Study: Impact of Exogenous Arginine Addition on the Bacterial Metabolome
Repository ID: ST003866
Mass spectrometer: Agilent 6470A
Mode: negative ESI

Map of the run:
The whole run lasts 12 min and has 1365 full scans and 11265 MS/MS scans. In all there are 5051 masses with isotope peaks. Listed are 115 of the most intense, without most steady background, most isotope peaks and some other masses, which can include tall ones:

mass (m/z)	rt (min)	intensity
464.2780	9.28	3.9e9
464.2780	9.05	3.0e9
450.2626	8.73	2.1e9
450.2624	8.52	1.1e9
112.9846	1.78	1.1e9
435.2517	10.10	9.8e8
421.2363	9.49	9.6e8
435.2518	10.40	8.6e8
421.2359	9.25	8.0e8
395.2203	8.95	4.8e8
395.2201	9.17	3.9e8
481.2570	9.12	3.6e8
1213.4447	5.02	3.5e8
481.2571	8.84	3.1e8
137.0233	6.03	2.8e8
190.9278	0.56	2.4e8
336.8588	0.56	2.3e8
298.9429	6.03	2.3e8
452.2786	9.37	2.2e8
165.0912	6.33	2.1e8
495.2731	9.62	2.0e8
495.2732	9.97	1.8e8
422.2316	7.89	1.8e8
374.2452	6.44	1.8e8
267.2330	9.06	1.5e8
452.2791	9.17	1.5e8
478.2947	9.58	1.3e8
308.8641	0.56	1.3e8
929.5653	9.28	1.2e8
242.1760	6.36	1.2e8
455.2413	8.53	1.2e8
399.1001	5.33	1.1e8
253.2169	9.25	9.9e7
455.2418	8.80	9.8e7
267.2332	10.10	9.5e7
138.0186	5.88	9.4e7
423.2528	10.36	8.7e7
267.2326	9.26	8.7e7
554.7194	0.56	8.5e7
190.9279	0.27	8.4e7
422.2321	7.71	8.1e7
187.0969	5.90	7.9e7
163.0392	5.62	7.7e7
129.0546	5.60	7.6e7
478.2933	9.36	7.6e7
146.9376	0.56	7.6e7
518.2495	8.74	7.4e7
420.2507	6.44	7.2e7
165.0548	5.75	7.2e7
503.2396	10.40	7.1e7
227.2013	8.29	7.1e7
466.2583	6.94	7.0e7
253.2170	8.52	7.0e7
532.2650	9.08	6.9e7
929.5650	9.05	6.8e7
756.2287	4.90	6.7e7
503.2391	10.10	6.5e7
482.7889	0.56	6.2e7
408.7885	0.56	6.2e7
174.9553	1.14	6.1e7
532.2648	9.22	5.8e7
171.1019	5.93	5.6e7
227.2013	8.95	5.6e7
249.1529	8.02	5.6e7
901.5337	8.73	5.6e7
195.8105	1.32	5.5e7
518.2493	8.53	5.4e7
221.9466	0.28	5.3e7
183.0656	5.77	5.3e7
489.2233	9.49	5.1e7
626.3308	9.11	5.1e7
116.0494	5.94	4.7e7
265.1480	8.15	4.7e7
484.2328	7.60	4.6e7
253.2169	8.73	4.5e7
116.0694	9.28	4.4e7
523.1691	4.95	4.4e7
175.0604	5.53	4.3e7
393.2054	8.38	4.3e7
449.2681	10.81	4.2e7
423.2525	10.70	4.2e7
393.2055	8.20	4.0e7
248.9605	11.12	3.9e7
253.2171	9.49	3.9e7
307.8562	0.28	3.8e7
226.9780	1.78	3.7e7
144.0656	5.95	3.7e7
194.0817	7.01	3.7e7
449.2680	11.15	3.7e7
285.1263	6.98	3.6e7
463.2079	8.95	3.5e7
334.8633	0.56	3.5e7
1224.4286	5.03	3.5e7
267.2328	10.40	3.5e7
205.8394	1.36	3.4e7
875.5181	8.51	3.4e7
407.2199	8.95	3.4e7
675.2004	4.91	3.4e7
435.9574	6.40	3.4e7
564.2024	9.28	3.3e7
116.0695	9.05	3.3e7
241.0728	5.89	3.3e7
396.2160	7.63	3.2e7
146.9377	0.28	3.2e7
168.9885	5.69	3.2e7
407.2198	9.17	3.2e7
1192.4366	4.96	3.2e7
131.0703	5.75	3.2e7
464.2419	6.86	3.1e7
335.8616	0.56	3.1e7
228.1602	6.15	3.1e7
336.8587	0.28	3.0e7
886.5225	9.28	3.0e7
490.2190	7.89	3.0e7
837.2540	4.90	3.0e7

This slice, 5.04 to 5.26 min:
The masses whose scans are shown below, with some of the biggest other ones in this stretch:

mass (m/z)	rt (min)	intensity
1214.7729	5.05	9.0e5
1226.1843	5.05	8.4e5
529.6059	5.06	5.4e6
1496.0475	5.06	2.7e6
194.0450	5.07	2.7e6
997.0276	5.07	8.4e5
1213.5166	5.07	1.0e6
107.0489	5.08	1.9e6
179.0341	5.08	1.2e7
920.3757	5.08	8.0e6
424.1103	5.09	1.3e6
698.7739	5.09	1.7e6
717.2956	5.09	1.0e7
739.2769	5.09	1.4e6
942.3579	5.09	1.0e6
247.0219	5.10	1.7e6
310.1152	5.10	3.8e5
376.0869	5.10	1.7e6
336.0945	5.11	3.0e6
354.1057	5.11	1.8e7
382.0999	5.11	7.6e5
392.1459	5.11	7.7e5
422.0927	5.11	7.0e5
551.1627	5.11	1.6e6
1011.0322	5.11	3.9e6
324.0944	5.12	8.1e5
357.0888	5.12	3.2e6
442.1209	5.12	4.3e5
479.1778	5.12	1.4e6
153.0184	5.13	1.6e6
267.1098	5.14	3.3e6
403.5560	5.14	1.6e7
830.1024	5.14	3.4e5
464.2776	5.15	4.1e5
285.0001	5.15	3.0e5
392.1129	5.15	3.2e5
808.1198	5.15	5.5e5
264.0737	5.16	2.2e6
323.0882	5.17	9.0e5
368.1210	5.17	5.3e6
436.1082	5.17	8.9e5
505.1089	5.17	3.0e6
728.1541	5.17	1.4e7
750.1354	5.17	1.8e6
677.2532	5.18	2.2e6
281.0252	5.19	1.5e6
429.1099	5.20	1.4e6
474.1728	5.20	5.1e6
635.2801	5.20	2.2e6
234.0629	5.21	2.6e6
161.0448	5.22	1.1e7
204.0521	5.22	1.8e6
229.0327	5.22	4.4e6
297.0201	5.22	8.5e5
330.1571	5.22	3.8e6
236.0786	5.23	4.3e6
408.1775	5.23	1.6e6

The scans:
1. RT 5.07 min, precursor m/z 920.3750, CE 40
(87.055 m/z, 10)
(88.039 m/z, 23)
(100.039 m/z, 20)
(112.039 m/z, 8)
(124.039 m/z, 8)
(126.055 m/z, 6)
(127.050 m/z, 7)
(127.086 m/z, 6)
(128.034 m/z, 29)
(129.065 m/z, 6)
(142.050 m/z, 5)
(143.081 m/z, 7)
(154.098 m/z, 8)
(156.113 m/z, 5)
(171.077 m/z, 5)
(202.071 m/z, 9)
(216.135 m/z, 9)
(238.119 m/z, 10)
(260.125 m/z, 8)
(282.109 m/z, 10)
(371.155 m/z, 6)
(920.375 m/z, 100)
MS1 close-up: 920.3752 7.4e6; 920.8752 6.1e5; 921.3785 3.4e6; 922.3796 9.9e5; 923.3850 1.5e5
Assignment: Likely (NAG)(anNAM)-AemA, CC(=O)NC1C(OC2C3COC(O3)C(NC(C)=O)C2OC(C)C(=O)NC(C)C(=O)NC(CCC(=O)NC(CCCC(N)C(=O)O)C(=O)NC(C)C(=O)O)C(=O)O)OC(CO)C(O)C1O or a close isomer (C37H59N7O20, [M-H]-). (p = 0.89). Likely class: Carboxylic acids and derivatives.
Assigned peaks:
  m/z 87.055 C3H7N2O-
  m/z 88.039 C3H6NO2-
  m/z 100.039 C4H6NO2-
  m/z 112.039 C5H6NO2-
  m/z 124.039 C6H6NO2-
  m/z 126.055 C6H8NO2-
  m/z 127.050 C5H7N2O2-
  m/z 127.086 C6H11N2O-
  m/z 128.034 C5H6NO3-
  m/z 129.065 C5H9N2O2-
  m/z 142.050 C6H8NO3-
  m/z 143.081 C6H11N2O2-
  m/z 154.098 C7H12N3O-
  m/z 156.113 C7H14N3O-
  m/z 171.077 C7H11N2O3-
  m/z 216.135 C9H18N3O3-
  m/z 238.119 C11H16N3O3-
  m/z 920.375 C37H58N7O20- (precursor)
Possible structures for C37H59N7O20 [M-H]- (probability):
  (NAG)(anNAM)-AemA, CC(=O)NC1C(OC2C3COC(O3)C(NC(C)=O)C2OC(C)C(=O)NC(C)C(=O)NC(CCC(=O)NC(CCCC(N)C(=O)O)C(=O)NC(C)C(=O)O)C(=O)O)OC(CO)C(O)C1O: 0.28
  CC(=O)NC1C(OC2C3COC(O3)C(NC(C)=O)C2OC(C)C(=O)NC(C)C(=O)NC(CCC(=O)O)C(=O)NC(CCCC(N)C(=O)O)C(=O)NC(C)C(=O)O)OC(CO)C(O)C1O: 0.04
  none of these: 0.68

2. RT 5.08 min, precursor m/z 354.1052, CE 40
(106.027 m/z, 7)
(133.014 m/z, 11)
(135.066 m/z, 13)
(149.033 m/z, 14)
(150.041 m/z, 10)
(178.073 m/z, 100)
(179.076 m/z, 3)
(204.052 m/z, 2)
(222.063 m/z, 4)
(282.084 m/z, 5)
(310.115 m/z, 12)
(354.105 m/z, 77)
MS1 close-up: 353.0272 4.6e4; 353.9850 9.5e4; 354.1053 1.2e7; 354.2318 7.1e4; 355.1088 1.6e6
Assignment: Ion C13H16N5O7-, likely [M-H]- of C13H17N5O7; structure open. (p = 1.00).
Assigned peaks:
  m/z 178.073 C7H8N5O- (C6H8O6 lost)
  m/z 282.084 C10H12N5O5- (C3H4O2 lost)
  m/z 310.115 C12H16N5O5- (CO2 lost)
  m/z 354.105 C13H16N5O7- (precursor)
Possible structures for C13H17N5O7 [M-H]- (probability):
  CC(Nc1nc(O)c2ncn(C3OC(CO)C(O)C3O)c2n1)C(=O)O: 0.17
  CC(C(=O)O)C12N=CN(C3OC(CO)C(O)C3O)C1=NC(=N)NC2=O: 0.03
  none of these: 0.80

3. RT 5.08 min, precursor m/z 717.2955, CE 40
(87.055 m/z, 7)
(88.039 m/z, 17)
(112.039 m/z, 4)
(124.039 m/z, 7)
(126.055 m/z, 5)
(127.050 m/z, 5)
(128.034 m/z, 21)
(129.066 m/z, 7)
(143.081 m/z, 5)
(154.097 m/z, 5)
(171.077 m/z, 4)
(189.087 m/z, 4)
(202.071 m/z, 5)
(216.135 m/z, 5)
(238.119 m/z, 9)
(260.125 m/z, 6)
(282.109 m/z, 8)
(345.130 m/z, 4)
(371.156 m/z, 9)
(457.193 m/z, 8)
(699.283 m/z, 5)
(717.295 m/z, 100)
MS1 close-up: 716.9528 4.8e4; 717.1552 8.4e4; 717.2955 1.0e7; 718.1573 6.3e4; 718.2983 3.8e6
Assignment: Composition C29H45N6O15-; not identified further. (p = 0.94). Likely class: Carboxylic acids and derivatives.
Assigned peaks:
  m/z 87.055 C3H7N2O-
  m/z 88.039 C3H6NO2-
  m/z 112.039 C5H6NO2-
  m/z 124.039 C6H6NO2-
  m/z 126.055 C6H8NO2-
  m/z 127.050 C5H7N2O2-
  m/z 128.034 C5H6NO3-
  m/z 129.066 C5H9N2O2-
  m/z 143.081 C6H11N2O2-
  m/z 154.097 C7H12N3O-
  m/z 171.077 C7H11N2O3-
  m/z 216.135 C9H18N3O3-
  m/z 238.119 C11H16N3O3-
  m/z 260.125 C10H18N3O5-
  m/z 282.109 C12H16N3O5-
  m/z 699.283 C29H43N6O14- (H2O lost)
  m/z 717.295 C29H45N6O15- (precursor)

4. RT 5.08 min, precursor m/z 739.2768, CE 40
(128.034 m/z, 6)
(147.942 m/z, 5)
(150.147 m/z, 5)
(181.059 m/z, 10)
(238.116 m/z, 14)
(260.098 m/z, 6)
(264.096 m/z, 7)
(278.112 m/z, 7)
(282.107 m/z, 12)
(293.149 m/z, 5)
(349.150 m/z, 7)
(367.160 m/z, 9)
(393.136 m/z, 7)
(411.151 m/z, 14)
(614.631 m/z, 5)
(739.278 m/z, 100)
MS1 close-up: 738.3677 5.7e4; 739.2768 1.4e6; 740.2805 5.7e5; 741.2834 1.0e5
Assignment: Ion C29H44N6NaO15-, likely [M+Na-2H]- of C29H46N6O15; structure open. This ion alone may not settle the call. (p = 0.83)

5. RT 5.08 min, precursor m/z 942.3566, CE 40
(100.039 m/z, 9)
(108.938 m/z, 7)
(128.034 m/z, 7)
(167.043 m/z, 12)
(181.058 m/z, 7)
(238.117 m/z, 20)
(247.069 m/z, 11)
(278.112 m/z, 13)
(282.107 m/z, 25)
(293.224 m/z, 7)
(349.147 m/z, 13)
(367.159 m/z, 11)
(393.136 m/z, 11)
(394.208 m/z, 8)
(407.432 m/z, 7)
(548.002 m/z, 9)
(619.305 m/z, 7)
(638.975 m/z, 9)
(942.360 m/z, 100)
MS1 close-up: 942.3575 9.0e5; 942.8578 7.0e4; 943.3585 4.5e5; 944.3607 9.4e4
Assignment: Appears at about the same time as scan 1, and together they fit one molecule, C37H59N7O20, as [M-H]- there and [M+Na-2H]- here. Likely (NAG)(anNAM)-AemA, CC(=O)NC1C(OC2C3COC(O3)C(NC(C)=O)C2OC(C)C(=O)NC(C)C(=O)NC(CCC(=O)NC(CCCC(N)C(=O)O)C(=O)NC(C)C(=O)O)C(=O)O)OC(CO)C(O)C1O or a close isomer (C37H59N7O20, [M+Na-2H]-). This ion alone may not settle the call. (p = 0.81).
Assigned peaks:
  m/z 128.034 C5H6NO3-
  m/z 167.043 C5H8N2NaO3-
  m/z 942.360 C37H57N7NaO20- (precursor)

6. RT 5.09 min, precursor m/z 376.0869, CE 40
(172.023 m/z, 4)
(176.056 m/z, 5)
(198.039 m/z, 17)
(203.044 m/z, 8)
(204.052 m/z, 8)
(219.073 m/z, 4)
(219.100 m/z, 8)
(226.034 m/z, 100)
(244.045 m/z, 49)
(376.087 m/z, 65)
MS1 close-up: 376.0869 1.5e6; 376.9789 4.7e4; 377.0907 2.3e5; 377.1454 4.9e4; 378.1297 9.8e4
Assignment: Comes out with scan 2, and the two masses fit one molecule, C13H17N5O7, as [M-H]- there and [M+Na-2H]- here. So this ion is probably C13H15N5NaO7-.
Assigned peaks:
  m/z 244.045 C8H7N5NaO3- (C5H8O4 lost)
  m/z 376.087 C13H15N5NaO7- (precursor)

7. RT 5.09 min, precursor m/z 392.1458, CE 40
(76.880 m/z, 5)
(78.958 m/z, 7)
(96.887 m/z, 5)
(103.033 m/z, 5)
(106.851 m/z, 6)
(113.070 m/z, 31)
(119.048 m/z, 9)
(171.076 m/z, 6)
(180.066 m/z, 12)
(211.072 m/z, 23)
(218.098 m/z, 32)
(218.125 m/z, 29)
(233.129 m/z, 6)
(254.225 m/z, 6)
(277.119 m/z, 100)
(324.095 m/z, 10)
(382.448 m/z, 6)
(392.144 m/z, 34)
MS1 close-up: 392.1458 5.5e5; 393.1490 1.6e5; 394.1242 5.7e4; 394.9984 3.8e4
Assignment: Ion C18H22N3O7-, likely [M-H]- of C18H23N3O7; structure open. (p = 0.95).
Assigned peaks:
  m/z 113.070 C5H9N2O-
  m/z 171.076 C7H11N2O3-
  m/z 180.066 C9H10NO3-
  m/z 211.072 C9H11N2O4- (C9H11NO3 lost)
  m/z 218.098 C16H12N-
  m/z 233.129 C13H17N2O2- (C5H5NO5 lost)
  m/z 277.119 C14H17N2O4- (C4H5NO3 lost)
  m/z 392.144 C18H22N3O7- (precursor)
Possible structures for C18H23N3O7 [M-H]- (probability):
  Asp-Pro-Tyr, NC(CC(=O)O)C(=O)N1CCCC1C(=O)NC(Cc1ccc(O)cc1)C(=O)O: 0.44
  none of these: 0.56

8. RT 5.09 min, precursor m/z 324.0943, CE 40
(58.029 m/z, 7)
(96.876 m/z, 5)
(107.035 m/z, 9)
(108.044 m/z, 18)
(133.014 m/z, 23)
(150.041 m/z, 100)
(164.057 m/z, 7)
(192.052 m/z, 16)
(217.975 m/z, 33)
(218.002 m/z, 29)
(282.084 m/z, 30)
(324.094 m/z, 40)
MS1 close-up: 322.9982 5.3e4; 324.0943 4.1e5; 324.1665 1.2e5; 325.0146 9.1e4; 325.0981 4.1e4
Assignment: Ion C12H14N5O6-, likely [M-H]- of C12H15N5O6; structure open. (p = 0.94).
Assigned peaks:
  m/z 58.029 C2H4NO-
  m/z 108.044 C6H6NO-
  m/z 192.052 C7H6N5O2- (C5H8O4 lost)
  m/z 282.084 C10H12N5O5- (C2H2O lost)
  m/z 324.094 C12H14N5O6- (precursor)
Possible structures for C12H15N5O6 [M-H]- (probability):
  CC(=O)NC1=NC(=O)C2N=CN(C3OC(CO)C(O)C3O)C2=N1: 0.24
  CC(=O)OCC1OC(n2cnc3c(=O)[nH]c(N)nc32)C(O)C1O: 0.04
  none of these: 0.72

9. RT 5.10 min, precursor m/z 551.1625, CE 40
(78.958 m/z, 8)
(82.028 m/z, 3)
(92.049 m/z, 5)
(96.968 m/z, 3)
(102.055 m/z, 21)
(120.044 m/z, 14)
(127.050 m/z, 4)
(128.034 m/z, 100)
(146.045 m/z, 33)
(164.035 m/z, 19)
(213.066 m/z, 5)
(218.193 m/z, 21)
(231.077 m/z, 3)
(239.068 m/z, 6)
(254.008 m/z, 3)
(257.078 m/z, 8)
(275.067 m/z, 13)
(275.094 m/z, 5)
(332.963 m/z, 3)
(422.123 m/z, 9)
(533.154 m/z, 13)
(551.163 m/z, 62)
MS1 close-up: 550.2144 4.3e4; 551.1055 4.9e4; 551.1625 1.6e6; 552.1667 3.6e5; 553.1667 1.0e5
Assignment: Ion C23H27N4O12-, likely [M-H]- of C23H28N4O12; structure open. (p = 0.78).
Assigned peaks:
  m/z 92.049 C6H6N-
  m/z 102.055 C4H8NO2-
  m/z 120.044 C7H6NO-
  m/z 128.034 C5H6NO3-
  m/z 146.045 C5H8NO4-
  m/z 164.035 C8H6NO3-
  m/z 213.066 C12H9N2O2-
  m/z 239.068 C10H11N2O5-
  m/z 257.078 C10H13N2O6-
  m/z 275.067 C13H11N2O5-
  m/z 275.094 C16H11N4O-
  m/z 533.154 C23H25N4O11- (H2O lost)
  m/z 551.163 C23H27N4O12- (precursor)
Possible structures for C23H28N4O12 [M-H]- (probability):
  O=CNc1ccc(C(=O)NC(CCC(=O)NC(CCC(=O)NC(CCC(=O)O)C(=O)O)C(=O)O)C(=O)O)cc1 (in silico): 0.14
  none of these: 0.86

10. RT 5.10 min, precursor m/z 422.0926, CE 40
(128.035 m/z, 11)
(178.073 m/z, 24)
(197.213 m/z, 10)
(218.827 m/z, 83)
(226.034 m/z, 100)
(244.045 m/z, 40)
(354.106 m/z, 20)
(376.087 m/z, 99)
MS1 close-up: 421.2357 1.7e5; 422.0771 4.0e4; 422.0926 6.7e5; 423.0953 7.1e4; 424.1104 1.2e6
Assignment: Comes out with scan 2, and together they fit one molecule, C13H17N5O7, as [M-H]- there and [M-H+HCOONa]- here. The ion is then C14H17N5NaO9-.
Assigned peaks:
  m/z 128.035 C5H6NO3-
  m/z 354.106 C13H16N5O7- (CHNaO2 lost)
  m/z 376.087 C13H15N5NaO7- (CH2O2 lost)

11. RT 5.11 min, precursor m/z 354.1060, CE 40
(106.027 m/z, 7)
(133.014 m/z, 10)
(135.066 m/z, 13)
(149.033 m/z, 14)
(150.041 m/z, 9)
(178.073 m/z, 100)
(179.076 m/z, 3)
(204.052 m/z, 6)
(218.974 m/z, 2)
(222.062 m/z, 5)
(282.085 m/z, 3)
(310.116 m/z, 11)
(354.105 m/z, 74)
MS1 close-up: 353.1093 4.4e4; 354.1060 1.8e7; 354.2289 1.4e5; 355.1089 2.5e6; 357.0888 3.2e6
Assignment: Ion C13H16N5O7-, likely [M-H]- of C13H17N5O7; structure open. (p = 1.00). Likely class: Purine nucleosides.
Assigned peaks:
  m/z 178.073 C7H8N5O- (C6H8O6 lost)
  m/z 222.062 C8H8N5O3- (C5H8O4 lost)
  m/z 310.116 C12H16N5O5- (CO2 lost)
  m/z 354.105 C13H16N5O7- (precursor)
Possible structures for C13H17N5O7 [M-H]- (probability):
  CC(Nc1nc(O)c2ncn(C3OC(CO)C(O)C3O)c2n1)C(=O)O: 0.17
  CC(C(=O)O)C12N=CN(C3OC(CO)C(O)C3O)C1=NC(=N)NC2=O: 0.03
  none of these: 0.80

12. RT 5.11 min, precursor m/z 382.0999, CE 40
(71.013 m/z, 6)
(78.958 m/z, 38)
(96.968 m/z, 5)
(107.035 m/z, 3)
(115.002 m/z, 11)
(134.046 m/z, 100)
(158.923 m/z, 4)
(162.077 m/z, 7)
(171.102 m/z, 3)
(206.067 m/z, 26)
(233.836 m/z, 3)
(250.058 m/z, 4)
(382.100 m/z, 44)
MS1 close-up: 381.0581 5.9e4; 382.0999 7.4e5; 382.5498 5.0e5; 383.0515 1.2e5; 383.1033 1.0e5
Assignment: Composition C14H16N5O8-; not identified further. (p = 0.99).
Assigned peaks:
  m/z 71.013 C3H3O2-
  m/z 115.002 C4H3O4-
  m/z 206.067 C8H8N5O2- (C6H8O6 lost)
  m/z 382.100 C14H16N5O8- (precursor)

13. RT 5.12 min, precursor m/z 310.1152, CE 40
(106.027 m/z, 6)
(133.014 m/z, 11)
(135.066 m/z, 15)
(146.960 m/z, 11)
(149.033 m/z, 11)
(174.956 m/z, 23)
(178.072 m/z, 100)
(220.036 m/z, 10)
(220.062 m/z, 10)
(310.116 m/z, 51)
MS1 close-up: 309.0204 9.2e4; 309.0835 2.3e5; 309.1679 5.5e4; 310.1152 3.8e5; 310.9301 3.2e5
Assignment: Appears at about the same time as scan 2, which has this ion among its fragments, so it may be a piece broken off in the ion source. Without that clue: Ion C12H16N5O5-, likely [M-H]- of C12H17N5O5; structure open. (p = 0.96). Likely class: Purine nucleosides.
Assigned peaks:
  m/z 178.072 C7H8N5O- (C5H8O4 lost)
  m/z 220.036 C9H6N3O4- (C3H10N2O lost)
  m/z 310.116 C12H16N5O5- (precursor)
Possible structures for C12H17N5O5 [M-H]- (probability):
  CCNc1nc2c(ncn2C2OC(CO)C(O)C2O)c(=O)[nH]1: 0.09
  N2,N2-Dimethylguanosine, CN(C)c1nc2c(ncn2C2OC(CO)C(O)C2O)c(=O)[nH]1: 0.05
  none of these: 0.86

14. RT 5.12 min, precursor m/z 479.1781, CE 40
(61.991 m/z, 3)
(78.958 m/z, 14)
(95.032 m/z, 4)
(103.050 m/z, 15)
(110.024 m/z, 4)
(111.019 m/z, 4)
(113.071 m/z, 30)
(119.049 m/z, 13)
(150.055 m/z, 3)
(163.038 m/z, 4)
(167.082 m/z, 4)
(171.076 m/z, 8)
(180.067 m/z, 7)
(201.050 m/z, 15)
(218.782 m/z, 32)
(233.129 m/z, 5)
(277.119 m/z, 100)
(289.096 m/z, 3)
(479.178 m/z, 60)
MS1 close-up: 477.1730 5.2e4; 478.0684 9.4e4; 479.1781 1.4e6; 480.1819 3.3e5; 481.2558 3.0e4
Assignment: Ion C21H27N4O9-, likely [M-H]- of C21H28N4O9; structure open. (p = 0.98).
Assigned peaks:
  m/z 103.050 C3H7N2O2-
  m/z 111.019 C4H3N2O2-
  m/z 113.071 C5H9N2O-
  m/z 119.049 C8H7O-
  m/z 167.082 C8H11N2O2-
  m/z 171.076 C7H11N2O3-
  m/z 180.067 C9H10NO3-
  m/z 201.050 C7H9N2O5-
  m/z 233.129 C13H17N2O2-
  m/z 277.119 C14H17N2O4-
  m/z 479.178 C21H27N4O9- (precursor)
Possible structures for C21H28N4O9 [M-H]- (probability):
  NC(CO)C(=O)NC(CC(=O)O)C(=O)N1CCCC1C(=O)NC(Cc1ccc(O)cc1)C(=O)O (in silico): 0.17
  none of these: 0.83

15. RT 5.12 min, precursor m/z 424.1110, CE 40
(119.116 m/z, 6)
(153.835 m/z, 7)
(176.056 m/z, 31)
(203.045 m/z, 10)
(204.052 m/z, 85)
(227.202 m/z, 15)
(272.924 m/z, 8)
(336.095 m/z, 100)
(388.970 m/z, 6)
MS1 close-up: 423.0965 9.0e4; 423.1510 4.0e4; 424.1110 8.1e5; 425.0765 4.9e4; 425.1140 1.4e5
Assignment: Ion C14H17F3N5O7-, likely [M+CF3COO]- of C12H17N5O5; structure open. This ion alone may not settle the call. (p = 0.86)

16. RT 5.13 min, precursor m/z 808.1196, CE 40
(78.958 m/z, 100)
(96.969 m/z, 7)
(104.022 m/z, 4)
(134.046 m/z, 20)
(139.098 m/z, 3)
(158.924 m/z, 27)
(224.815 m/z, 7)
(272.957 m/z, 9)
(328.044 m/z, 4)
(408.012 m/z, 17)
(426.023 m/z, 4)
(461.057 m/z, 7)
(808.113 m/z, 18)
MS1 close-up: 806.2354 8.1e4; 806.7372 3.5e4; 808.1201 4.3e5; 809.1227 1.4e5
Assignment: Acetyl-CoA, CC(=O)SCCNC(=O)CCNC(=O)C(O)C(C)(C)COP(=O)(O)OP(=O)(O)OCC1OC(n2cnc3c(N)ncnc32)C(O)C1OP(=O)(O)O or a close isomer (C23H38N7O17P3S, [M-H]-). (p = 0.91).
Assigned peaks:
  m/z 78.958 O3P-
  m/z 96.969 H2O4P-
  m/z 808.113 C23H37N7O17P3S- (precursor)
Possible structures for C23H38N7O17P3S [M-H]- (probability):
  Acetyl-CoA, CC(=O)SCCNC(=O)CCNC(=O)C(O)C(C)(C)COP(=O)(O)OP(=O)(O)OCC1OC(n2cnc3c(N)ncnc32)C(O)C1OP(=O)(O)O: 0.28
  CC(C)(COP(=O)(O)OP(=O)(O)OCC1OC(n2cnc3c(N)ncnc32)C(O)C1OP(=O)(O)O)C(O)C(=O)NCCC(=O)NCCSCC=O: 0.04
  CC(=O)SCCNC(=O)CCNC(=O)C(O)C(C)(C)COP(=O)(O)OP(=O)(O)OCC1OC(n2cnc3c(N)ncnc32)C(OP(=O)(O)O)C1O: 0.03
  none of these: 0.65

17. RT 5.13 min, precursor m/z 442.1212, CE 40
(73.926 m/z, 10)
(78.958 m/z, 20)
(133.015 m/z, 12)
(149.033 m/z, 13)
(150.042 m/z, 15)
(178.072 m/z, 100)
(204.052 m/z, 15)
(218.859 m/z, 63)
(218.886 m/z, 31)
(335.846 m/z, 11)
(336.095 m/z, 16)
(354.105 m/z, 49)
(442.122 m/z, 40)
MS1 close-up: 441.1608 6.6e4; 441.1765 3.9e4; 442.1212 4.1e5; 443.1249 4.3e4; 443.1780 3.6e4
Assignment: Tentatively S-N6-succinyladenosine, O=C(O)CC(Nc1ncnc2c1ncn2C1OC(CO)C(O)C1O)C(=O)O (C14H17N5O8, [M+CH3COO]-). This ion alone may not settle the call. (p = 0.58).
Assigned peaks:
  m/z 150.042 C5H4N5O-
  m/z 336.095 C13H14N5O6- (C3H6O4 lost)
  m/z 354.105 C13H16N5O7- (C3H4O3 lost)
  m/z 442.122 C16H20N5O10- (precursor)

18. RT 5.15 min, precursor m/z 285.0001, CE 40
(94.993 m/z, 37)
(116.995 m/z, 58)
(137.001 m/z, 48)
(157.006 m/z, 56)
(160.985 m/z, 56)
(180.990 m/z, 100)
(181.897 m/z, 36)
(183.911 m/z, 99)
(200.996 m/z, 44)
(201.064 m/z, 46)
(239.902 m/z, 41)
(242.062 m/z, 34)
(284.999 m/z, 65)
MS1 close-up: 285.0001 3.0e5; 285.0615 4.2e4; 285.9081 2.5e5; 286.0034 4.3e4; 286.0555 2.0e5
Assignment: Composition C7H4F7O4-; not identified further. (p = 0.98).
Assigned peaks:
  m/z 116.995 C5F3-
  m/z 157.006 C5H2F5- (C2H2F2O4 lost)
  m/z 160.985 C3HF4O3- (C4H3F3O lost)
  m/z 200.996 C6H2F5O2- (CH2F2O2 lost)
  m/z 284.999 C7H4F7O4- (precursor)

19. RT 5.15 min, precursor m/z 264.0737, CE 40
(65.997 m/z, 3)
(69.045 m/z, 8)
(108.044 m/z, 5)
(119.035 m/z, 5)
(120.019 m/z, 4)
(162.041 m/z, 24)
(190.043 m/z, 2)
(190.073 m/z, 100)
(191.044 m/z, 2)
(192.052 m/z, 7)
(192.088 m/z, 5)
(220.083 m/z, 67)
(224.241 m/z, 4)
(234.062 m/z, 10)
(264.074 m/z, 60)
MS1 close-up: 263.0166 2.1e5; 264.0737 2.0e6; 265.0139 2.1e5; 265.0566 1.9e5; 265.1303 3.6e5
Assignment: Ion C10H10N5O4-, likely [M-H]- of C10H11N5O4; structure open. (p = 0.87).
Assigned peaks:
  m/z 69.045 C3H5N2- (C7H5N3O4 lost)
  m/z 108.044 C6H6NO- (C4H4N4O3 lost)
  m/z 162.041 C6H4N5O- (C4H6O3 lost)
  m/z 190.073 C8H8N5O- (C2H2O3 lost)
  m/z 192.052 C7H6N5O2- (C3H4O2 lost)
  m/z 192.088 C8H10N5O- (C2O3 lost)
  m/z 220.083 C9H10N5O2- (CO2 lost)
  m/z 234.062 C9H8N5O3- (CH2O lost)
  m/z 264.074 C10H10N5O4- (precursor)

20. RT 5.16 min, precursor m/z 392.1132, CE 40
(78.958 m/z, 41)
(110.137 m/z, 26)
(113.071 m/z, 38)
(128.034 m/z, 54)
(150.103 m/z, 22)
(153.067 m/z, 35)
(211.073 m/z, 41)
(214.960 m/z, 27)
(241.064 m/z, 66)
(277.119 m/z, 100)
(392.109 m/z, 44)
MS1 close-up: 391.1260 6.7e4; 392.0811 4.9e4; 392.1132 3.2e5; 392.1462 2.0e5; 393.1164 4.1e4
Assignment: Tentative formulas, best first: C14H24N3O6P2-, score 0.09.

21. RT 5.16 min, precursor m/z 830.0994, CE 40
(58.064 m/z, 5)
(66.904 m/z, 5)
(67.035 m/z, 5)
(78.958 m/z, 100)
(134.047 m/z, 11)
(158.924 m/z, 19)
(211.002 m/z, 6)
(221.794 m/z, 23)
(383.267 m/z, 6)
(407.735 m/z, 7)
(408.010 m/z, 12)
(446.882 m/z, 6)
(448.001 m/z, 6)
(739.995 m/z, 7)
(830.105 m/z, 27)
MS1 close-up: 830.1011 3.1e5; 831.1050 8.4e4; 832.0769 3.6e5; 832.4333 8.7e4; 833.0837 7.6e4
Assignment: Elutes with scan 16, and together they fit one molecule, C23H38N7O17P3S, as [M-H]- there and [M+Na-2H]- here. Tentatively Acetyl-CoA, CC(=O)SCCNC(=O)CCNC(=O)C(O)C(C)(C)COP(=O)(O)OP(=O)(O)OCC1OC(n2cnc3c(N)ncnc32)C(O)C1OP(=O)(O)O (C23H38N7O17P3S, [M+Na-2H]-). This ion alone may not settle the call. (p = 0.58).
Assigned peaks:
  m/z 78.958 O3P-
  m/z 830.105 C23H36N7NaO17P3S- (precursor)

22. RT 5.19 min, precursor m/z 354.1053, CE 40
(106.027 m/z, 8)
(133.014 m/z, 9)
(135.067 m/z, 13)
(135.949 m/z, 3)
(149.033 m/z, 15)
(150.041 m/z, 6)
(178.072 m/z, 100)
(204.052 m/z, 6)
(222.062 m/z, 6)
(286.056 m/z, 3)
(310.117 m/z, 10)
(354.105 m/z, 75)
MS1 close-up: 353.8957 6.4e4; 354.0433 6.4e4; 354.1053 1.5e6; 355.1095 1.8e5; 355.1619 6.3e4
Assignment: Composition C13H16N5O7-; not identified further. (p = 1.00).
Assigned peaks:
  m/z 178.072 C7H8N5O- (C6H8O6 lost)
  m/z 222.062 C8H8N5O3- (C5H8O4 lost)
  m/z 310.117 C12H16N5O5- (CO2 lost)
  m/z 354.105 C13H16N5O7- (precursor)

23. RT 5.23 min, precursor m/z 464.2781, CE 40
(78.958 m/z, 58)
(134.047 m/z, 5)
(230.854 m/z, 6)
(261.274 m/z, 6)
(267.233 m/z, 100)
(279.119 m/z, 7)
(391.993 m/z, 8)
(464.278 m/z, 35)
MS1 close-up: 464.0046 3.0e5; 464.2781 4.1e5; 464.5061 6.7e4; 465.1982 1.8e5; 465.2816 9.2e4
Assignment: Likely the lipid LPE 17:1 (C22H44NO7P, [M-H]-). (p = 0.75) The spectrum may be mixed.
Assigned peaks:
  m/z 78.958 O3P-
  m/z 267.233 C17H31O2- (C5H12NO5P lost)
  m/z 464.278 C22H43NO7P- (precursor)

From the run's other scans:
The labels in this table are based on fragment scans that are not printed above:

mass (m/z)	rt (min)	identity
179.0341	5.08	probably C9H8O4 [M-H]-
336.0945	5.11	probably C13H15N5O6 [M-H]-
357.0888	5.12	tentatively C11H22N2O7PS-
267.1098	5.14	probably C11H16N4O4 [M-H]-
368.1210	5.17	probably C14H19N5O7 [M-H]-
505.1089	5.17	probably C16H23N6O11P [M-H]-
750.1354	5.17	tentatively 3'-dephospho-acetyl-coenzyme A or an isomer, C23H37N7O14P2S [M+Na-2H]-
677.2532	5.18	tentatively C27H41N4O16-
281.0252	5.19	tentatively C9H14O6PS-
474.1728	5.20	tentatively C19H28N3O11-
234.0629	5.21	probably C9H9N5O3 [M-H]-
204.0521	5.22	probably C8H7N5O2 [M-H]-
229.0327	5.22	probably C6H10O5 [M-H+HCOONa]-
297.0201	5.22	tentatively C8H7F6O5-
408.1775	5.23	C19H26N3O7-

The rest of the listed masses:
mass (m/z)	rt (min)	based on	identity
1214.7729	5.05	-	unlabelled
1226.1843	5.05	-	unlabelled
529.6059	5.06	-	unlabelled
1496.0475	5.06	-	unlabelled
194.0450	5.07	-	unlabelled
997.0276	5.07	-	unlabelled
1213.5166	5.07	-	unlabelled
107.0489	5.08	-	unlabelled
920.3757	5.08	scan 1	likely (NAG)(anNAM)-AemA or an isomer, C37H59N7O20 [M-H]-
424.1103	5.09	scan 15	probably C12H17N5O5 [M+CF3COO]-
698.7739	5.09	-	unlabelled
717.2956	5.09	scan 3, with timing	probably [M-H]- of the molecule that gives 739.2769 (C29H46N6O15)
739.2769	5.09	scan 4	probably C29H46N6O15 [M+Na-2H]-
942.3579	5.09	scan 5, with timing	probably [M+Na-2H]- of the molecule that gives 920.3757 (likely (NAG)(anNAM)-AemA or an isomer)
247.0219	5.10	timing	probably [M-H+HCOONa]- of the molecule that gives 179.0341 (C9H8O4)
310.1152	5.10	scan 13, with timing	C12H16N5O5-, probably an in-source fragment of the molecule that gives 354.1057 (C13H17N5O7)
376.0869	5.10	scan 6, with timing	probably [M+Na-2H]- of the molecule that gives 354.1057 (C13H17N5O7)
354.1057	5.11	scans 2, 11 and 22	probably C13H17N5O7 [M-H]-
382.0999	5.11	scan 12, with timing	probably [M-H]- of the molecule that gives 442.1209 (tentatively S-N6-succinyladenosine)
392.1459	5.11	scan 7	probably C18H23N3O7 [M-H]-
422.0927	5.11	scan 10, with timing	probably [M-H+HCOONa]- of the molecule that gives 354.1057 (C13H17N5O7)
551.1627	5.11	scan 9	probably C23H28N4O12 [M-H]-
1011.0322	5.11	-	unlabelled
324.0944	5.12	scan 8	probably C12H15N5O6 [M-H]-
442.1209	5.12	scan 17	tentatively S-N6-succinyladenosine, C14H17N5O8 [M+CH3COO]-
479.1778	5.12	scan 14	probably C21H28N4O9 [M-H]-
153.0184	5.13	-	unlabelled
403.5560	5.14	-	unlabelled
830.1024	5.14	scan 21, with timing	probably [M+Na-2H]- of the molecule that gives 808.1198 (Acetyl-CoA or an isomer)
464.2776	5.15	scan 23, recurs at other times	likely LPE 17:1, C22H44NO7P [M-H]- (the spectrum may be mixed), often an added standard (perhaps background, or a peak's tail)
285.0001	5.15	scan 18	C7H4F7O4-
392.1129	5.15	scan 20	unlabelled
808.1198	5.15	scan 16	Acetyl-CoA or an isomer, C23H38N7O17P3S [M-H]-
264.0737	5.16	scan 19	probably C10H11N5O4 [M-H]-
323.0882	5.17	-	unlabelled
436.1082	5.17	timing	probably [M-H+HCOONa]- of the molecule that gives 368.1210 (C14H19N5O7)
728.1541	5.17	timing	probably [M-H]- of the molecule that gives 750.1354 (tentatively 3'-dephospho-acetyl-coenzyme A or an isomer)
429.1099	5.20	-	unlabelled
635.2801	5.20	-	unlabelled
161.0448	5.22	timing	probably [M-H]- of the molecule that gives 229.0327 (C6H10O5)
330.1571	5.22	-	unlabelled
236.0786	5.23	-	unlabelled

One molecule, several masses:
- At 5.08 min, 2 masses probably come from one molecule, likely (NAG)(anNAM)-AemA or an isomer (C37H59N7O20): 920.3757 [M-H]- and 942.3579 [M+Na-2H]-.
- At 5.08 min, 2 masses probably come from one molecule, C9H8O4: 179.0341 [M-H]- and 247.0219 [M-H+HCOONa]-.
- At 5.09 min, 2 masses probably come from one molecule, C29H46N6O15: 739.2769 [M+Na-2H]- and 717.2956 [M-H]-.
- At 5.11 min, 4 masses probably come from one molecule, C13H17N5O7: 354.1057 [M-H]-, 376.0869 [M+Na-2H]-, 422.0927 [M-H+HCOONa]- and 310.1152 fragment.
- At 5.12 min, 2 masses probably come from one molecule, tentatively S-N6-succinyladenosine (C14H17N5O8): 442.1209 [M+CH3COO]- and 382.0999 [M-H]-.
- At 5.15 min, 2 masses probably come from one molecule, Acetyl-CoA or an isomer (C23H38N7O17P3S): 808.1198 [M-H]- and 830.1024 [M+Na-2H]-.
- At 5.17 min, 2 masses probably come from one molecule, tentatively 3'-dephospho-acetyl-coenzyme A or an isomer (C23H37N7O14P2S): 750.1354 [M+Na-2H]- and 728.1541 [M-H]-.
- At 5.17 min, 2 masses probably come from one molecule, C14H19N5O7: 368.1210 [M-H]- and 436.1082 [M-H+HCOONa]-.
- At 5.22 min, 2 masses probably come from one molecule, C6H10O5: 229.0327 [M-H+HCOONa]- and 161.0448 [M-H]-.